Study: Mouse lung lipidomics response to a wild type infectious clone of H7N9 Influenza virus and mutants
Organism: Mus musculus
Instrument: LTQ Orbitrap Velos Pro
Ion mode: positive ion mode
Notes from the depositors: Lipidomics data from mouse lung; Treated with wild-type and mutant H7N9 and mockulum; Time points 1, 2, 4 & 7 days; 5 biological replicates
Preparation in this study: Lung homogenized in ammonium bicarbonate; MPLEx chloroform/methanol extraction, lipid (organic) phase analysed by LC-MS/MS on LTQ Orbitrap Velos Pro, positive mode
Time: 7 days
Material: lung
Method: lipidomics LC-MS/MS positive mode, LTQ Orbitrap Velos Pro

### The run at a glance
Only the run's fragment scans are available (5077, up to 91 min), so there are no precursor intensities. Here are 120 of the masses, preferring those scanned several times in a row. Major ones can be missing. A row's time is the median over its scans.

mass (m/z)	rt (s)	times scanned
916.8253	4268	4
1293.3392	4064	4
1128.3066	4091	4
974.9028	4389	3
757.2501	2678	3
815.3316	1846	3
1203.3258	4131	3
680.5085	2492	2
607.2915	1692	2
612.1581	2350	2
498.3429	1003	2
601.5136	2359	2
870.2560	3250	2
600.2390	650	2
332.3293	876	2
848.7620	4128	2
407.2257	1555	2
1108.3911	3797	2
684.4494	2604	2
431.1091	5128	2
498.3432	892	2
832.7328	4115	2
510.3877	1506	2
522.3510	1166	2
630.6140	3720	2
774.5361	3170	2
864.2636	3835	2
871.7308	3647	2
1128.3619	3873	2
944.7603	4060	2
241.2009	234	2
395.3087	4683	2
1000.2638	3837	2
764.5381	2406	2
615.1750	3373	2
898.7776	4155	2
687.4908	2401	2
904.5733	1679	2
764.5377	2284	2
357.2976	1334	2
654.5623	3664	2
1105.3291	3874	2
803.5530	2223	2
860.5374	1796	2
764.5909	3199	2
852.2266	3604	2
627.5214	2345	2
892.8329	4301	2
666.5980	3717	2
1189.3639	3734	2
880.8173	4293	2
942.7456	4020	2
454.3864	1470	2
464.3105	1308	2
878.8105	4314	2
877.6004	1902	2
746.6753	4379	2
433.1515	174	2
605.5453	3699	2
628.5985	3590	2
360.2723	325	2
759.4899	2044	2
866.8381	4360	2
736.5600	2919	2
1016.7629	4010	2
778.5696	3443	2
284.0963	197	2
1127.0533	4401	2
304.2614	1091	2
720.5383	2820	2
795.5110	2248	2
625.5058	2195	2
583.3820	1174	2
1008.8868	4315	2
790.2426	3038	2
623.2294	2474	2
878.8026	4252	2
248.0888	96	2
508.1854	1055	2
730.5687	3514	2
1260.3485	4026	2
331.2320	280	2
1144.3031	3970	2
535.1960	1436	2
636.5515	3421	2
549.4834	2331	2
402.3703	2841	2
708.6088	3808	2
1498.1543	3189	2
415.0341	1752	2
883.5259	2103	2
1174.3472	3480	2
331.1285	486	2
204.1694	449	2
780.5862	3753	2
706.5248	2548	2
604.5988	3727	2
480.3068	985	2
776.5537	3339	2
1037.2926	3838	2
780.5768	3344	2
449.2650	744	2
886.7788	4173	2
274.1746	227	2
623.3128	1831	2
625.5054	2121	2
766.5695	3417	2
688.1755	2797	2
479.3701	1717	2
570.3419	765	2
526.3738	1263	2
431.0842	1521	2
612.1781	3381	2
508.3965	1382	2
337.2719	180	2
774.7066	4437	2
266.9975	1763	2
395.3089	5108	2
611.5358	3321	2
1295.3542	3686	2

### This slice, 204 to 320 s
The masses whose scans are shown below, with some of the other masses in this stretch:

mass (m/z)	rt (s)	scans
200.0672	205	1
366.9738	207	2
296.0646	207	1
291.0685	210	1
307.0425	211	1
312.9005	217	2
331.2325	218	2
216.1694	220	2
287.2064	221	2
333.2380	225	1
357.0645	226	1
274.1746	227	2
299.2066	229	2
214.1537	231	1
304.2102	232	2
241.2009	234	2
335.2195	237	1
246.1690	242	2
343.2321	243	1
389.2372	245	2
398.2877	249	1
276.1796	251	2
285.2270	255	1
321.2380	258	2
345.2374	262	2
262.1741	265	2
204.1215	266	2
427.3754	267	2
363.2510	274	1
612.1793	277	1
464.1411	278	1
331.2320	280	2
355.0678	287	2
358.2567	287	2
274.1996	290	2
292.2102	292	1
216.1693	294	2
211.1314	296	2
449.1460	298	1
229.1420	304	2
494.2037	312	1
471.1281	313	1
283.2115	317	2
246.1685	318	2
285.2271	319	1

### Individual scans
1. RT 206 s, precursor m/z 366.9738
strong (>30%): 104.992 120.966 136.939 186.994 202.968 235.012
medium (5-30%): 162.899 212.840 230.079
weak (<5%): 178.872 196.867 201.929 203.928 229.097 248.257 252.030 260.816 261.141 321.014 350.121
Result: Probably not a sample metabolite as such: salt cluster ion, C6H12O10PNa4+. This scan alone may not settle the call.

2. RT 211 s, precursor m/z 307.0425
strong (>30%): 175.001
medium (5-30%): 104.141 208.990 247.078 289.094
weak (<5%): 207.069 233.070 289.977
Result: Losses from the precursor: C5H8O4 to 175.001. Ranked ion formulas (unconfirmed): C14H11O8+ 0.13. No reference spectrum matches.

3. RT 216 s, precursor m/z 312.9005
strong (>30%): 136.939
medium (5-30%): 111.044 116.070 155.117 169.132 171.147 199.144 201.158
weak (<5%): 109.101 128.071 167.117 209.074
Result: Reads as inorganic or metal-containing ion. This scan alone may not settle the call.

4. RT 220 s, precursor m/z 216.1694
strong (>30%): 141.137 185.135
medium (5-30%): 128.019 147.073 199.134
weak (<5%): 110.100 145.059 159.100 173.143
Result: The ion is C10H22N3O2+. This scan alone may not settle the call. Some main peaks are unassigned, so the spectrum may be mixed.

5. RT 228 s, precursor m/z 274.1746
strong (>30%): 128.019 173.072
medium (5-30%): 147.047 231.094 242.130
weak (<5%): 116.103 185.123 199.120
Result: Best ion formula, uncertain: C12H24N3O4+. This scan alone may not settle the call. Some main peaks are unassigned, so the spectrum may be mixed.

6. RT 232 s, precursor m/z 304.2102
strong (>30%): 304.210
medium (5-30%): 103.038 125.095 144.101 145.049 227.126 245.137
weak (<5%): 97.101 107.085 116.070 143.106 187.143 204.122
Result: Tentatively the lipid CAR 8:0;O (C15H29NO5, [M+H]+).
Fragment ions: 97.101 = C7H13+ | 103.038 = C4H7O3+ | 125.095 = C8H13O+ (loss of C7H17NO4) | 143.106 = C8H15O2+ (loss of C7H15NO3) | 144.101 = C7H14NO2+ (loss of C8H16O3) | 145.049 = C6H9O4+ (loss of C9H21NO) | 204.122 = C9H18NO4+ (loss of C6H12O) | 227.126 = C12H19O4+ | 245.137 = C12H21O5+ (loss of C3H9N) | 304.210 = C15H30NO5+ precursor

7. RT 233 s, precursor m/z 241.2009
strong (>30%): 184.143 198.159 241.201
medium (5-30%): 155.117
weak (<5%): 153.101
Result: Best ion formula, uncertain: C12H25N4O+.
Fragment ions: 155.117 = C8H15N2O+ (loss of C4H10N2) | 184.143 = C9H18N3O+ (loss of C3H7N) | 198.159 = C10H20N3O+ (loss of C2H5N) | 241.201 = C12H25N4O+ precursor

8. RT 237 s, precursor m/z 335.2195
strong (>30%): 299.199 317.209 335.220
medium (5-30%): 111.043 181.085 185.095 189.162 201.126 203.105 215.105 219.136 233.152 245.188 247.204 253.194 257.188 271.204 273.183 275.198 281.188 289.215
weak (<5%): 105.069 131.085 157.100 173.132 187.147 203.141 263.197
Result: Tentatively bicyclo-PGE2, CCCCC1C(=O)CCC2C(CC=CCCCC(=O)O)C(=O)CC12 or a related isomer (C20H30O4, [M+H]+).
Fragment ions: 105.069 = C8H9+ | 111.043 = C6H7O2+ | 131.085 = C10H11+ | 157.100 = C12H13+ (loss of C8H18O4) | 173.132 = C13H17+ (loss of C7H14O4) | 181.085 = C10H13O3+ (loss of C10H18O) | 187.147 = C14H19+ (loss of C6H12O4) | 189.162 = C14H21+ (loss of C6H10O4) | 201.126 = C14H17O+ (loss of C6H14O3) | 203.105 = C13H15O2+ (loss of C7H16O2) | 219.136 = C14H19O2+ (loss of C6H12O2) | 233.152 = C15H21O2+ (loss of C5H10O2) | 245.188 = C17H25O+ (loss of C3H6O3) | 247.204 = C17H27O+ (loss of C3H4O3) | 253.194 = C19H25+ | 257.188 = C18H25O+ (loss of C2H6O3) | 271.204 = C19H27O+ (loss of CH2O2 + H2O) | 273.183 = C18H25O2+ (loss of C2H6O2) | 275.198 = C18H27O2+ (loss of C2H4O2) | 281.188 = C20H25O+ (loss of 3 H2O) | 289.215 = C19H29O2+ (loss of CH2O2) | 299.199 = C20H27O2+ (loss of 2 H2O) | 317.209 = C20H29O3+ (loss of H2O) | 335.220 = C20H31O4+ precursor
Candidates, with the chance of each: bicyclo-PGE2, CCCCC1C(=O)CCC2C(CC=CCCCC(=O)O)C(=O)CC12 as [M+H]+ (0.40) | PGD2 (LMFA03010004), CCCCCC(O)C=CC1C(=O)CC(O)C1CC=CCCCC(=O)O as [M+H-H2O]+ (0.26) | PGI2, CCCCCC(O)C=CC1C(O)CC2OC(=CCCCC(=O)O)CC21 as [M+H-H2O]+ (0.07) | CCCCCC(O)C=CC1C(=O)CC2OC(=O)CCCC=CCC21 as [M+H]+ (0.05) | something else (0.22)

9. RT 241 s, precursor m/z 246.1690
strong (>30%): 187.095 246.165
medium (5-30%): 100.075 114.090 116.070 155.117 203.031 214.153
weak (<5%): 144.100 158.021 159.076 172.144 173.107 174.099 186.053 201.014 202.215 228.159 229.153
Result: Low-mass fragments fit 116.070 C5H10NO2+, 100.075 C5H10NO+. No formula scored well. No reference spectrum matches.

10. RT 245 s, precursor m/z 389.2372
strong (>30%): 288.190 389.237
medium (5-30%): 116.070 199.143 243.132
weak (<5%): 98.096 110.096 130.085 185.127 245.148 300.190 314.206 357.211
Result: Low-mass fragments fit 130.085 C6H12NO2+, 116.070 C5H10NO2+. Ranked ion formulas (unconfirmed): C17H33N4O6+ 0.37. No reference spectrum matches.

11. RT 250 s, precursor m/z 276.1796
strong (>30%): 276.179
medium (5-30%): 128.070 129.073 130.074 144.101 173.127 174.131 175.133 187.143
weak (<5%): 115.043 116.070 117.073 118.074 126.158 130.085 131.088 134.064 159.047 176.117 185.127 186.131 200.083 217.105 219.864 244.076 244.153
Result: Losses from the precursor: CH4O to 244.153. Low-mass fragments fit 144.101 C7H14NO2+, 128.070 C6H10NO2+, 116.070 C5H10NO2+. No formula scored well. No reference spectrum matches.

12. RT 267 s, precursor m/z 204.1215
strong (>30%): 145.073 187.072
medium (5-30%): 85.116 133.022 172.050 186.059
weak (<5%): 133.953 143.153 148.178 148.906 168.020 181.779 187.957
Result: Best ion formula, uncertain: C9H18NO4+. Some main peaks are unassigned, so the spectrum may be mixed.

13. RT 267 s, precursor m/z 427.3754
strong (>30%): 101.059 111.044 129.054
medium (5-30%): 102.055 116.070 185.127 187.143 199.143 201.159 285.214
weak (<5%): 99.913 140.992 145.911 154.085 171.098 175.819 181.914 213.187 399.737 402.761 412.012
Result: Low-mass fragments fit 129.054 C6H9O3+, 116.070 C5H10NO2+, 111.044 C6H7O2+, 102.055 C4H8NO2+, 101.059 C5H9O2+. No formula scored well. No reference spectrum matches.

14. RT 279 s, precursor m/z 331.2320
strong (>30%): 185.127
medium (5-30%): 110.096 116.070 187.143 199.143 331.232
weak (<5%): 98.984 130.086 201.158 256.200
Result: Ranked ion formulas (unconfirmed): C15H31N4O4+ 0.87. If right, neutral C15H30N4O4, [M+H]+. Assuming C15H31N4O4+: assigned ions: 256.200 C13H26N3O2+, 199.143 C10H19N2O2+, 187.143 C9H19N2O2+, 185.127 C9H17N2O2+, 130.086 C6H12NO2+, 116.070 C5H10NO2+, 110.096 C7H12N+. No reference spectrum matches.

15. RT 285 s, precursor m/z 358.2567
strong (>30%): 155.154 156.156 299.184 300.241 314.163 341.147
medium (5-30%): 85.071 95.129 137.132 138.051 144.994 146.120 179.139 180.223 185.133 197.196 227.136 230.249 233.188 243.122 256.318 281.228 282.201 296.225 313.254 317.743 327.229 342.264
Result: Losses from the precursor: C3H9N to 299.184. Low-mass fragments fit 155.154 C9H19N2+, 137.132 C10H17+. No formula scored well. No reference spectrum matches.

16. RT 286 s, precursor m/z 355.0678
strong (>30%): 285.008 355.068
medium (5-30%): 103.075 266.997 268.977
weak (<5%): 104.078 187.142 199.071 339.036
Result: Reads as siloxane background ion.

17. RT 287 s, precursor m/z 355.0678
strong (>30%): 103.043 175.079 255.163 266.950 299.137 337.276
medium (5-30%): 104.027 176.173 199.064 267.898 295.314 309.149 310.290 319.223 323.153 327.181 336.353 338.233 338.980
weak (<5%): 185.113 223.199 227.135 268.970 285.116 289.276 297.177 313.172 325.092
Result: Reads as siloxane background ion. This scan alone may not settle the call.

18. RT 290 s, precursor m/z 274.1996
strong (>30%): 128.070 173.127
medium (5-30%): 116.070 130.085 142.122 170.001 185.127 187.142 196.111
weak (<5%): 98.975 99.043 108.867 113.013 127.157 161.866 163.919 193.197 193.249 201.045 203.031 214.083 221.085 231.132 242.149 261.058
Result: Low-mass fragments fit 142.122 C8H16NO+, 128.070 C6H10NO2+, 116.070 C5H10NO2+. No formula scored well. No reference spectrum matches.

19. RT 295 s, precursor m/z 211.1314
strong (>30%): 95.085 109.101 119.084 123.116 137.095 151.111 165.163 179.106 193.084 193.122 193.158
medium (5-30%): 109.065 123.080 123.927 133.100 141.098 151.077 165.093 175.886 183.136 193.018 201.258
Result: Losses from the precursor: H2O to 193.122, CO to 183.136, CH4O to 179.106, C2H4O2 to 151.111. Ranked ion formulas (unconfirmed): C12H19O3+ 0.91. Assuming C12H19O3+: assigned product ions: 193.122 C12H17O2+, 179.106 C11H15O2+, 151.111 C10H15O+, 137.095 C9H13O+, 133.100 C10H13+, 123.116 C9H15+, 123.080 C8H11O+, 119.084 C9H11+, 109.101 C8H13+, 109.065 C7H9O+, 95.085 C7H11+. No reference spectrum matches.

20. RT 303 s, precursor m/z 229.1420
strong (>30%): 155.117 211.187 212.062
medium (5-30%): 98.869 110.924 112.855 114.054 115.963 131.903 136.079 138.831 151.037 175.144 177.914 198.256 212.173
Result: Best ion formula, uncertain: C12H21O4+. This ion alone may not settle the call.

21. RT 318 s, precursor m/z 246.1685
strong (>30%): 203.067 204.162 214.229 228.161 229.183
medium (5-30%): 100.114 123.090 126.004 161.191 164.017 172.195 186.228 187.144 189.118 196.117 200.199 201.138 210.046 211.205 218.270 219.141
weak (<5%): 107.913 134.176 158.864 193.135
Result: Best ion formula, uncertain: C12H24NO4+. Some main peaks are unassigned, so the spectrum may be mixed.

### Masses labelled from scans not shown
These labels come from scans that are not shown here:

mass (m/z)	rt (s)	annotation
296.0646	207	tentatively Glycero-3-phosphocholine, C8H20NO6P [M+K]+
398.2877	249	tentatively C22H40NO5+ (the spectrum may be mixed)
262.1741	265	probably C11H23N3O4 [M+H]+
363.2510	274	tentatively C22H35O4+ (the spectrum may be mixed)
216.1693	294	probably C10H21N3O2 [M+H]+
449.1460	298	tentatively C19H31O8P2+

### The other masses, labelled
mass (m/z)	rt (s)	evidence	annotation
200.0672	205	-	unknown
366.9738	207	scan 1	probably a salt cluster ion
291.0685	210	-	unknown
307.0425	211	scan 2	unknown
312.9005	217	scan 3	probably an inorganic or metal-containing ion
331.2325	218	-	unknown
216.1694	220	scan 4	probably C10H22N3O2+ (the spectrum may be mixed)
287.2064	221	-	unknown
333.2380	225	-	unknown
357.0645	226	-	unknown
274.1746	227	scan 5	tentatively C12H24N3O4+ (the spectrum may be mixed)
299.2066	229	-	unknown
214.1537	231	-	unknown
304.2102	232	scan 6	tentatively CAR 8:0;O, C15H29NO5 [M+H]+
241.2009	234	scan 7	tentatively C12H25N4O+
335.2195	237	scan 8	tentatively bicyclo-PGE2 or an isomer, C20H30O4 [M+H]+
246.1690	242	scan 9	unknown
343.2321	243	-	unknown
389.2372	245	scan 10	unknown
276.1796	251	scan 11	unknown
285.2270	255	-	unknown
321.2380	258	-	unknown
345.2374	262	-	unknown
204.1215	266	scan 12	tentatively C9H18NO4+ (the spectrum may be mixed)
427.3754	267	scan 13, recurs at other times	unknown (perhaps background, or a peak's tail)
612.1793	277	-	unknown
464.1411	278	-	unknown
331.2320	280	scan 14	unknown
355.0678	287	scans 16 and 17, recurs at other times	probably a siloxane background ion (perhaps background, or a peak's tail)
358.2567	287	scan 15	unknown
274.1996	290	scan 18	unknown
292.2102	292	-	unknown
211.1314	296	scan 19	unknown
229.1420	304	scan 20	tentatively C12H21O4+
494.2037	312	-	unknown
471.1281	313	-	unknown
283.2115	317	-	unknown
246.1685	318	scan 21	tentatively C12H24NO4+ (the spectrum may be mixed)
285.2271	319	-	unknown